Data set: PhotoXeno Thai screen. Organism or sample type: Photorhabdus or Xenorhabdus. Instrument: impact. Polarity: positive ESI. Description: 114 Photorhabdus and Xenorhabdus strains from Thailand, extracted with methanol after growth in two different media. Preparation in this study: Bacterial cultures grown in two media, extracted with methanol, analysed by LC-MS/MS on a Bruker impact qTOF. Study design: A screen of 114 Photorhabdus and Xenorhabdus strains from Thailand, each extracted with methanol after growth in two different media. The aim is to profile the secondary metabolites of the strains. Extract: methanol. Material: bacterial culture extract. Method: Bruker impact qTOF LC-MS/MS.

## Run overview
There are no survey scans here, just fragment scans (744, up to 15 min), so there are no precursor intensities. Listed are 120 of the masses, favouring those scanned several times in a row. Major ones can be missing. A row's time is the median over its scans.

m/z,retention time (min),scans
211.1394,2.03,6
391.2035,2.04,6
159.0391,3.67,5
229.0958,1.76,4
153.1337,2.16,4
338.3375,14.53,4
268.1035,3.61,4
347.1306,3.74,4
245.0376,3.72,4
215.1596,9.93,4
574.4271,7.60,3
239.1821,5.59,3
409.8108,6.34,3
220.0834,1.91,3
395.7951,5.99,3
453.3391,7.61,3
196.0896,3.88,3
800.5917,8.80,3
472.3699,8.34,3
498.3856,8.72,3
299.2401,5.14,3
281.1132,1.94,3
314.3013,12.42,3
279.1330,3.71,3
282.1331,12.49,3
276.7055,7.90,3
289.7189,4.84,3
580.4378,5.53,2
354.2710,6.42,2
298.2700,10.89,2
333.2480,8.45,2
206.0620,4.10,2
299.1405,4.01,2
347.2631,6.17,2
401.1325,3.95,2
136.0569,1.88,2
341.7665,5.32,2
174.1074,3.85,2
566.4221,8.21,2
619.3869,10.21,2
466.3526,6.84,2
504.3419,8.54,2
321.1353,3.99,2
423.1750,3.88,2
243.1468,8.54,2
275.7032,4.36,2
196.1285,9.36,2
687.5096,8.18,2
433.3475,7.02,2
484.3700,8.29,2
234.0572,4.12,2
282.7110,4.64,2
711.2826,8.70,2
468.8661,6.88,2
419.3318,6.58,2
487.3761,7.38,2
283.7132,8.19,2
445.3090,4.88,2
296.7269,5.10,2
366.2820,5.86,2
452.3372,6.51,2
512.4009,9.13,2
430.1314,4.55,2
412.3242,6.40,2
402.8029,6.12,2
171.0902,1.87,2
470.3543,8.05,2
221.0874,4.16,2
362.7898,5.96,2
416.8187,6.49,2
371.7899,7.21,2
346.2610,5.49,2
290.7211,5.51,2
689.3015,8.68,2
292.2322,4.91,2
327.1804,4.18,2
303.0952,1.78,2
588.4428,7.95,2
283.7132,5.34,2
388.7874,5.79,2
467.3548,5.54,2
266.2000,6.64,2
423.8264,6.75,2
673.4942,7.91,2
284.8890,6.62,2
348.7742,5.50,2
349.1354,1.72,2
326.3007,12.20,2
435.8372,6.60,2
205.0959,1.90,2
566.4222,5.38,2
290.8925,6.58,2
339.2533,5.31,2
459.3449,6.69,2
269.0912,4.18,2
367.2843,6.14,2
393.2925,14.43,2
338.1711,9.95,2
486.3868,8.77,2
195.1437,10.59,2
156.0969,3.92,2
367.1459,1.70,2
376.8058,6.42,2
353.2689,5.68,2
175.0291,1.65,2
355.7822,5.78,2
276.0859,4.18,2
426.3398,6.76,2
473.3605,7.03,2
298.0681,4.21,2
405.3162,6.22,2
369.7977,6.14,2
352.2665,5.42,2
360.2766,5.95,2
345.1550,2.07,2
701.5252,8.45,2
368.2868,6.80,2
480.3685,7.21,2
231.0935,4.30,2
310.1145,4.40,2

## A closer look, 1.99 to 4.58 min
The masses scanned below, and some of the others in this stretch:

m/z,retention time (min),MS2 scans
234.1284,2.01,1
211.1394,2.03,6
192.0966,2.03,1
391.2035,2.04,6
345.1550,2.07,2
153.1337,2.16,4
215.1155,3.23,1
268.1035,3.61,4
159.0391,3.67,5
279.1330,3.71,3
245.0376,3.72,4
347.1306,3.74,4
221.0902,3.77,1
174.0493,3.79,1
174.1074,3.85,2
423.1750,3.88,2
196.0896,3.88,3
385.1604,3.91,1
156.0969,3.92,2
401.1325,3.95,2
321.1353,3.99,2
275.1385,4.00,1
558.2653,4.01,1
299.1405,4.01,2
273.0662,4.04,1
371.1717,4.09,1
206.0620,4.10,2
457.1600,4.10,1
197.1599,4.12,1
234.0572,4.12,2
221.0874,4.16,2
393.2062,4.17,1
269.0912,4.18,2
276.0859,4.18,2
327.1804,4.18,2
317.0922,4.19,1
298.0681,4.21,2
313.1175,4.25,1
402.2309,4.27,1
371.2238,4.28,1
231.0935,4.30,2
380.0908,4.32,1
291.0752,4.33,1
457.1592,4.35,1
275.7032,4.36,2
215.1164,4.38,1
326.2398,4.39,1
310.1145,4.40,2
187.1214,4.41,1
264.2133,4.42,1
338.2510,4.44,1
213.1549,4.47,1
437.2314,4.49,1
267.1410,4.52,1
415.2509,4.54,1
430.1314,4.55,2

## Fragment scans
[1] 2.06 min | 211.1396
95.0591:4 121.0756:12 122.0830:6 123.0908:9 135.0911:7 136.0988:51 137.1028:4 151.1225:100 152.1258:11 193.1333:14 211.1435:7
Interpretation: C11H19N2O2+; most likely C11H18N2O2 as [M+H]+. No structure assigned.
Peaks:
- 95.0591 C5H7N2+
- 121.0756 C7H9N2+ loss of C4H10O2
- 123.0908 C7H11N2+ loss of C4H8O2
- 135.0911 C8H11N2+ loss of C3H8O2
- 151.1225 C9H15N2+ loss of C2H4O2
- 193.1333 C11H17N2O+ loss of H2O
- 211.1435 C11H19N2O2+ (precursor)

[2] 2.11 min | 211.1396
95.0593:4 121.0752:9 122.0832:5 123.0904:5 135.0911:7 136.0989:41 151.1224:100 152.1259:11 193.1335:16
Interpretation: C11H19N2O2+; most likely C11H18N2O2 as [M+H]+. No structure assigned.
Peaks:
- 95.0593 C5H7N2+
- 121.0752 C7H9N2+ loss of C4H10O2
- 123.0904 C7H11N2+ loss of C4H8O2
- 135.0911 C8H11N2+ loss of C3H8O2
- 151.1224 C9H15N2+ loss of C2H4O2
- 193.1335 C11H17N2O+ loss of H2O

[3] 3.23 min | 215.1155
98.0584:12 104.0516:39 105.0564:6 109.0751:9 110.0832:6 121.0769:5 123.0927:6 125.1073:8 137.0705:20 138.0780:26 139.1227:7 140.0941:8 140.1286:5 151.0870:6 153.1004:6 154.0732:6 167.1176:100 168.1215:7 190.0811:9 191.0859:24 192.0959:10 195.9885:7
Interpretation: Best ion formula, uncertain: C11H16N2NaO+. Another ion of the same compound would help confirm this.
Peaks:
- 109.0751 C6H9N2+
- 121.0769 C7H9N2+ loss of C4H7NaO
- 123.0927 C7H11N2+ loss of C4H5NaO
- 125.1073 C7H13N2+ loss of C4H3NaO
- 137.0705 C7H9N2O+ loss of C4H7Na
- 139.1227 C8H15N2+ loss of C3HNaO
- 151.0870 C8H11N2O+ loss of C3H5Na
- 167.1176 C9H15N2O+ loss of C2HNa

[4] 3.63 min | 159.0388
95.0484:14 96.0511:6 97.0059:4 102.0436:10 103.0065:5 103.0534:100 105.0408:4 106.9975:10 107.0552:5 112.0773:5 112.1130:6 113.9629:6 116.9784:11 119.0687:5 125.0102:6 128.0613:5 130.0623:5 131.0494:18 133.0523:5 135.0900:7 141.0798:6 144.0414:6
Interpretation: No confident formula. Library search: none.

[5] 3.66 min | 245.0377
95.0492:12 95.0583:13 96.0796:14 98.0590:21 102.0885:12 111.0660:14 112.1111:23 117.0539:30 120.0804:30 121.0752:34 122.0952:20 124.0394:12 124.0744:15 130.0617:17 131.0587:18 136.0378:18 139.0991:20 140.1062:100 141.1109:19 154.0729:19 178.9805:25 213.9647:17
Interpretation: No confident formula. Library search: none.

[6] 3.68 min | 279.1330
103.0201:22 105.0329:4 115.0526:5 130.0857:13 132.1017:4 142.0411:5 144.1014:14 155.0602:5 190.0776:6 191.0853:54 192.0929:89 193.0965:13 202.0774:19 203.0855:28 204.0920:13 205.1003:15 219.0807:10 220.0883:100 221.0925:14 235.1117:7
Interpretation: Candidate ion formulas, none certain: C11H23N2O4S+ 0.25. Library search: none.

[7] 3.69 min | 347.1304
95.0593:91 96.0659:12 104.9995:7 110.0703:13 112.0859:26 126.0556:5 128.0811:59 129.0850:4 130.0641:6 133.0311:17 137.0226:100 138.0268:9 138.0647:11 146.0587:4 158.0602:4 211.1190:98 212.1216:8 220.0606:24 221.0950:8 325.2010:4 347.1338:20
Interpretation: C16H19N4O5+; most likely C16H18N4O5 as [M+H]+. No structure assigned.
Peaks:
- 95.0593 C5H7N2+
- 110.0703 C5H8N3+
- 112.0859 C5H10N3+
- 126.0556 C6H8NO2+
- 128.0811 C5H10N3O+
- 130.0641 C9H8N+
- 137.0226 C7H5O3+
- 138.0647 C6H8N3O+
- 146.0587 C9H8NO+
- 158.0602 C10H8NO+
- 220.0606 C11H10NO4+
- 347.1338 C16H19N4O5+ (precursor)

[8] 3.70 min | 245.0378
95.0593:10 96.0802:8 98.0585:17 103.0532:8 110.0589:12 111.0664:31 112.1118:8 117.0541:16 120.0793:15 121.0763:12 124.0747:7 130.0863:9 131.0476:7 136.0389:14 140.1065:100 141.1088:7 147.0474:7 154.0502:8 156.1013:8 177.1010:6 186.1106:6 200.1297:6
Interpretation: No confident formula. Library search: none.

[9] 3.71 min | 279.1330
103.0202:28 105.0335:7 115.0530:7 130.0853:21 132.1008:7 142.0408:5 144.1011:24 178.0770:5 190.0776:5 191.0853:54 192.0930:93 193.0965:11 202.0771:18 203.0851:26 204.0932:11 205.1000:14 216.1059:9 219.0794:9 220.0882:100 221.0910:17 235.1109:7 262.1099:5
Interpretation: Candidate ion formulas, none certain: C11H23N2O4S+ 0.30. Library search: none.

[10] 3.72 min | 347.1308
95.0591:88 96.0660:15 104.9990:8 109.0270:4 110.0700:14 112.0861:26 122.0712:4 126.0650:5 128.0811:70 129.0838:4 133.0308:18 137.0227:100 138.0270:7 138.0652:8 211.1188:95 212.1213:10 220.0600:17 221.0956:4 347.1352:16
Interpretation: C16H19N4O5+; most likely C16H18N4O5 as [M+H]+. No structure assigned. Class: Carboxylic acids and derivatives.
Peaks:
- 95.0591 C5H7N2+
- 109.0270 C6H5O2+
- 110.0700 C5H8N3+
- 112.0861 C5H10N3+
- 122.0712 C6H8N3+
- 126.0650 C5H8N3O+
- 128.0811 C5H10N3O+
- 137.0227 C7H5O3+
- 138.0652 C6H8N3O+
- 211.1188 C9H15N4O2+
- 220.0600 C11H10NO4+
- 347.1352 C16H19N4O5+ (precursor)

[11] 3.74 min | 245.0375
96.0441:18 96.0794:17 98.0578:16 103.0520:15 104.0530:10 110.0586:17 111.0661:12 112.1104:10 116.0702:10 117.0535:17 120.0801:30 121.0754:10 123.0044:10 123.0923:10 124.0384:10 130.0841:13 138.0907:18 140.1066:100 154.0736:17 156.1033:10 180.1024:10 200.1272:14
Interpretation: No confident formula. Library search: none.

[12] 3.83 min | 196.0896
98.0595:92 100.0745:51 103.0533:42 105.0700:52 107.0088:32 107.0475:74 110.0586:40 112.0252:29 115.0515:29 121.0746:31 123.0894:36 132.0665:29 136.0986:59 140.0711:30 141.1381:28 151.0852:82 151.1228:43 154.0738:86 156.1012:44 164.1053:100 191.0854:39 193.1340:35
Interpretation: No confident formula. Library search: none.

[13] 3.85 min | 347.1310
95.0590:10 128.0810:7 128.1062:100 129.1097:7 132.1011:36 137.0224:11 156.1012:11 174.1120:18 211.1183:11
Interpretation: C16H19N4O5+; most likely C16H18N4O5 as [M+H]+. No structure assigned. This scan alone may not settle the call.
Possible structures for C16H18N4O5 [M+H]+ (probability):
- 22% CC1OC(c2cccc(O)c2O)=NC1C(=O)N(O)CCc1c[nH]cn1
- 16% OPV, CC1ON(CCc2cnc[nH]2)C(=O)C1NC(=O)c1cccc(O)c1O
- 62% none of these
Peaks:
- 95.0590 C5H7N2+
- 128.0810 C5H10N3O+
- 128.1062 C7H14NO+
- 132.1011 C6H14NO2+
- 137.0224 C7H5O3+
- 156.1012 C8H14NO2+
- 211.1183 C9H15N4O2+

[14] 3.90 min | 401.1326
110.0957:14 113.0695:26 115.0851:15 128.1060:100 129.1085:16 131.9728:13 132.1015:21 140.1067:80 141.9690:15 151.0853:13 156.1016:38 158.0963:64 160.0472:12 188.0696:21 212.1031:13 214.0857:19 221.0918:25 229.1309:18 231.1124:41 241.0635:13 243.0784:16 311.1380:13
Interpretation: By mass alone: 115.0851 C5H11N2O+. No confident formula. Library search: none.

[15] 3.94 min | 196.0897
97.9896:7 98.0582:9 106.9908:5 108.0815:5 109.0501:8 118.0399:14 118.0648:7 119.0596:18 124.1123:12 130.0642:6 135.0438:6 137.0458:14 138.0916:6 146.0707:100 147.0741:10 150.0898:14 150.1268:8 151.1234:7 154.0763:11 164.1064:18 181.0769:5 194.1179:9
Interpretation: By mass alone: 108.0815 C7H10N+. No confident formula. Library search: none.

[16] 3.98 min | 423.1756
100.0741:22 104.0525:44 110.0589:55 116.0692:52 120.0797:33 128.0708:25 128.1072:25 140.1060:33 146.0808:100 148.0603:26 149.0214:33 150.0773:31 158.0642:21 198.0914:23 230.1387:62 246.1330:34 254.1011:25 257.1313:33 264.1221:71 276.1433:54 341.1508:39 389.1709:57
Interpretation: By mass alone: 116.0692 C5H10NO2+. No confident formula. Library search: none.

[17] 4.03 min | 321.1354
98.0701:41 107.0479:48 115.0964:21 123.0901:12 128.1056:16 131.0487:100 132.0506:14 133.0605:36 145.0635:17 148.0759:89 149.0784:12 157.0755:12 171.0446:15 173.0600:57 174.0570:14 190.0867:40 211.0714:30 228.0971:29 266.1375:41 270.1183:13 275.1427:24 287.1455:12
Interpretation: Precursor loses H2S to 287.1455. No confident formula. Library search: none.

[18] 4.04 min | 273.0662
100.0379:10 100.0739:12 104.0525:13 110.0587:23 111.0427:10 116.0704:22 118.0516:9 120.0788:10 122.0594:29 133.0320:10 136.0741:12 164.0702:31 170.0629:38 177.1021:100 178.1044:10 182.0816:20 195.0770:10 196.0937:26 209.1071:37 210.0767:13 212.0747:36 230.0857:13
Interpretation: By mass alone: 116.0704 C5H10NO2+. Candidate ion formulas, none certain: C14H13N2O2S+ 0.29. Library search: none.

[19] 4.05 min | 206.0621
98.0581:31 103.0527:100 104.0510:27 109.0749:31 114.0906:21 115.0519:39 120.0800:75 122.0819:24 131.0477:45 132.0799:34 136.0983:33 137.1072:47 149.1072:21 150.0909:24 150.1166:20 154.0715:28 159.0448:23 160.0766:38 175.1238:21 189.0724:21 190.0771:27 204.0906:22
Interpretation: No confident formula. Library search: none.

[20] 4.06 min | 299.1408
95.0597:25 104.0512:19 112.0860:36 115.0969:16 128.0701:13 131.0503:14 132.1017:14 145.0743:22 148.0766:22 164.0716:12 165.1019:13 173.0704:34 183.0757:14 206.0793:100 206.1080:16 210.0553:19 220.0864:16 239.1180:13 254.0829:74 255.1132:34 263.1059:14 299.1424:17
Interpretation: Precursor loses C2H7N to 254.0829, C2H4O2 to 239.1180. Candidate ion formulas, none certain: C14H23N2O3S+ 0.21. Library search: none.

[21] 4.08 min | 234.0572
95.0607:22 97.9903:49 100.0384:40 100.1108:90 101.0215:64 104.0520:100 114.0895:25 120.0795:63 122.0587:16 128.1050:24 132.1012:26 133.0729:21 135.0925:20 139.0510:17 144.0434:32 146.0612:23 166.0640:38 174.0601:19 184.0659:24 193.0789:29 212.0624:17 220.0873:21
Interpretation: By mass alone: 95.0607 C5H7N2+. No confident formula. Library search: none.

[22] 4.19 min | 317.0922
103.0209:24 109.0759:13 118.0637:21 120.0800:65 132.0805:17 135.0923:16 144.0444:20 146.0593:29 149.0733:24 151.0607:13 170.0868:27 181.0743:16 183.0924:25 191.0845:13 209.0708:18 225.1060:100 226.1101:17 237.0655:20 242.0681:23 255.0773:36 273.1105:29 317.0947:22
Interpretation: By mass alone: 109.0759 C6H9N2+. Candidate ion formulas, none certain: C16H17N2O3S+ 0.48. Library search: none.

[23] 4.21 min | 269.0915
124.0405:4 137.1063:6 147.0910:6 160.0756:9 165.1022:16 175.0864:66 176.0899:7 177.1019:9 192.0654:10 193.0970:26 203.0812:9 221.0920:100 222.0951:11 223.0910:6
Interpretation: Candidate ion formulas, none certain: C15H13N2O3+ 0.26; C12H17N2O3S+ 0.15. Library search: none.

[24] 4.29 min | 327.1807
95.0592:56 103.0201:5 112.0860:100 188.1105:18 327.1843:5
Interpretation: Best ion formula, uncertain: C18H23N4O2+.
Possible structures for C18H22N4O2 [M+H]+ (probability):
- 37% COCCn1cc(CC(=O)NCCc2c[nH]cn2)c2ccccc21
- 5% CC(C)n1ccc2c(OCC(=O)NCCc3c[nH]cn3)cccc21
- 58% none of these
Peaks:
- 95.0592 C5H7N2+
- 112.0860 C5H10N3+

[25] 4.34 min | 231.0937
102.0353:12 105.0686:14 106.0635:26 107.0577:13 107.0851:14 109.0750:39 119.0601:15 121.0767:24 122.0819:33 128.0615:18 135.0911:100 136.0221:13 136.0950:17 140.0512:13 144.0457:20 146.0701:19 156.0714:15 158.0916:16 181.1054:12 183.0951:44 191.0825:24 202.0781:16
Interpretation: Candidate ion formulas, none certain: C13H15N2S+ 0.59. If right, neutral C13H14N2S, [M+H]+. Under C13H15N2S+: fragment formulas: 140.0512 C7H10NS+, 136.0221 C7H6NS+, 135.0911 C8H11N2+, 121.0767 C7H9N2+, 119.0601 C7H7N2+, 109.0750 C6H9N2+, 107.0851 C8H11+, 106.0635 C7H8N+, 105.0686 C8H9+, 102.0353 C4H8NS+. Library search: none.

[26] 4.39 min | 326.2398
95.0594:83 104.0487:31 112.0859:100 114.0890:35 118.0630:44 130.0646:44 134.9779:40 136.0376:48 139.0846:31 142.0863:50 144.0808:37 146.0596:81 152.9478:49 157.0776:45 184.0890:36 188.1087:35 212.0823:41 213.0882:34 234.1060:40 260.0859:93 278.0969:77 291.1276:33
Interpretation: No confident formula. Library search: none.

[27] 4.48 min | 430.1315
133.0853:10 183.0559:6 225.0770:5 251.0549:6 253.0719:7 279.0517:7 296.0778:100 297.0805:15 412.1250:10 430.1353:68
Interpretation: [M+H]+ of C19H19N5O7, probably O=c1[nH]c(=O)c2nc(-c3c[nH]c4ccccc34)c(=O)n(CC(O)C(O)C(O)CO)c2[nH]1. Class: Pteridines and derivatives.
Possible structures for C19H19N5O7 [M+H]+ (probability):
- 73% O=c1[nH]c(=O)c2nc(-c3c[nH]c4ccccc34)c(=O)n(CC(O)C(O)C(O)CO)c2[nH]1
- 27% none of these
Peaks:
- 133.0853 C6H13O3+
- 183.0559 C11H7N2O+
- 412.1250 C19H18N5O6+ loss of H2O
- 430.1353 C19H20N5O7+ (precursor)

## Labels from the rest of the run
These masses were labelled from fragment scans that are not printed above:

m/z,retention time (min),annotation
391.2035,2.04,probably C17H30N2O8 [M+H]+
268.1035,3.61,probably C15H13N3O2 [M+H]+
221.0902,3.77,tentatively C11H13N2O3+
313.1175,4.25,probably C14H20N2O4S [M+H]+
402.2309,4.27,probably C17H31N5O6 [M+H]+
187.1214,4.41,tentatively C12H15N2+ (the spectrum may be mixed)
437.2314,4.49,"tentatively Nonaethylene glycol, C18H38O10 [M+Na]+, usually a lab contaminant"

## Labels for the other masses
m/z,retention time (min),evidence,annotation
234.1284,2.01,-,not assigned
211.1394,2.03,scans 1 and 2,probably C11H18N2O2 [M+H]+
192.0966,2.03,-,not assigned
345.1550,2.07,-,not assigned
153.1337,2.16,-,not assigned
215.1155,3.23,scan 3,tentatively C11H16N2NaO+
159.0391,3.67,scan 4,not assigned
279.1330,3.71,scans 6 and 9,not assigned
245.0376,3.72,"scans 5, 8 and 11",not assigned
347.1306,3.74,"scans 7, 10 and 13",probably C16H18N4O5 [M+H]+
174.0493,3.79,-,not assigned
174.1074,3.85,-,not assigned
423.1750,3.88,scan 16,not assigned
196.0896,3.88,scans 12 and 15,not assigned
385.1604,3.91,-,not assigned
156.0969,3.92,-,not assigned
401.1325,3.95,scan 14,not assigned
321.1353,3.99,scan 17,not assigned
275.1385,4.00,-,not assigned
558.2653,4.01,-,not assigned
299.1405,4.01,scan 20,not assigned
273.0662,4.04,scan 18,not assigned
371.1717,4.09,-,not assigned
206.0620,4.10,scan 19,not assigned
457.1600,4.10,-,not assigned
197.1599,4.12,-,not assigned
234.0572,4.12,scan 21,not assigned
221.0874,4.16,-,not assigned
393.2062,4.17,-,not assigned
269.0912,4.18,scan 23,not assigned
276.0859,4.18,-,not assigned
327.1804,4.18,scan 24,tentatively C18H23N4O2+
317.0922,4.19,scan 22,not assigned
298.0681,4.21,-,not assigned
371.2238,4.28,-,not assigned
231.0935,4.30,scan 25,not assigned
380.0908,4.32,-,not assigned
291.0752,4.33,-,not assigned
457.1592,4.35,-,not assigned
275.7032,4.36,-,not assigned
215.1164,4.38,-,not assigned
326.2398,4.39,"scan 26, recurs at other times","not assigned (perhaps background, or a peak's tail)"
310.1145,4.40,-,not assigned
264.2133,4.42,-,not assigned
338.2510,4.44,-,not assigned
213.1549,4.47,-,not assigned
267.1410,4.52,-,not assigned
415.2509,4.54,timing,"probably [M+H]+ of the molecule that gives 437.2314 (tentatively Nonaethylene glycol), usually a lab contaminant"
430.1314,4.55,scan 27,"likely O=c1[nH]c(=O)c2nc(-c3c[nH]c4ccccc34)c(=O)n(CC(O)C(O)C(O)CO)c2[nH]1, C19H19N5O7 [M+H]+"

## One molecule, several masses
- At 4.49 min, 2 masses probably come from one molecule, tentatively Nonaethylene glycol (C18H38O10), usually a lab contaminant: 437.2314 [M+Na]+ and 415.2509 [M+H]+.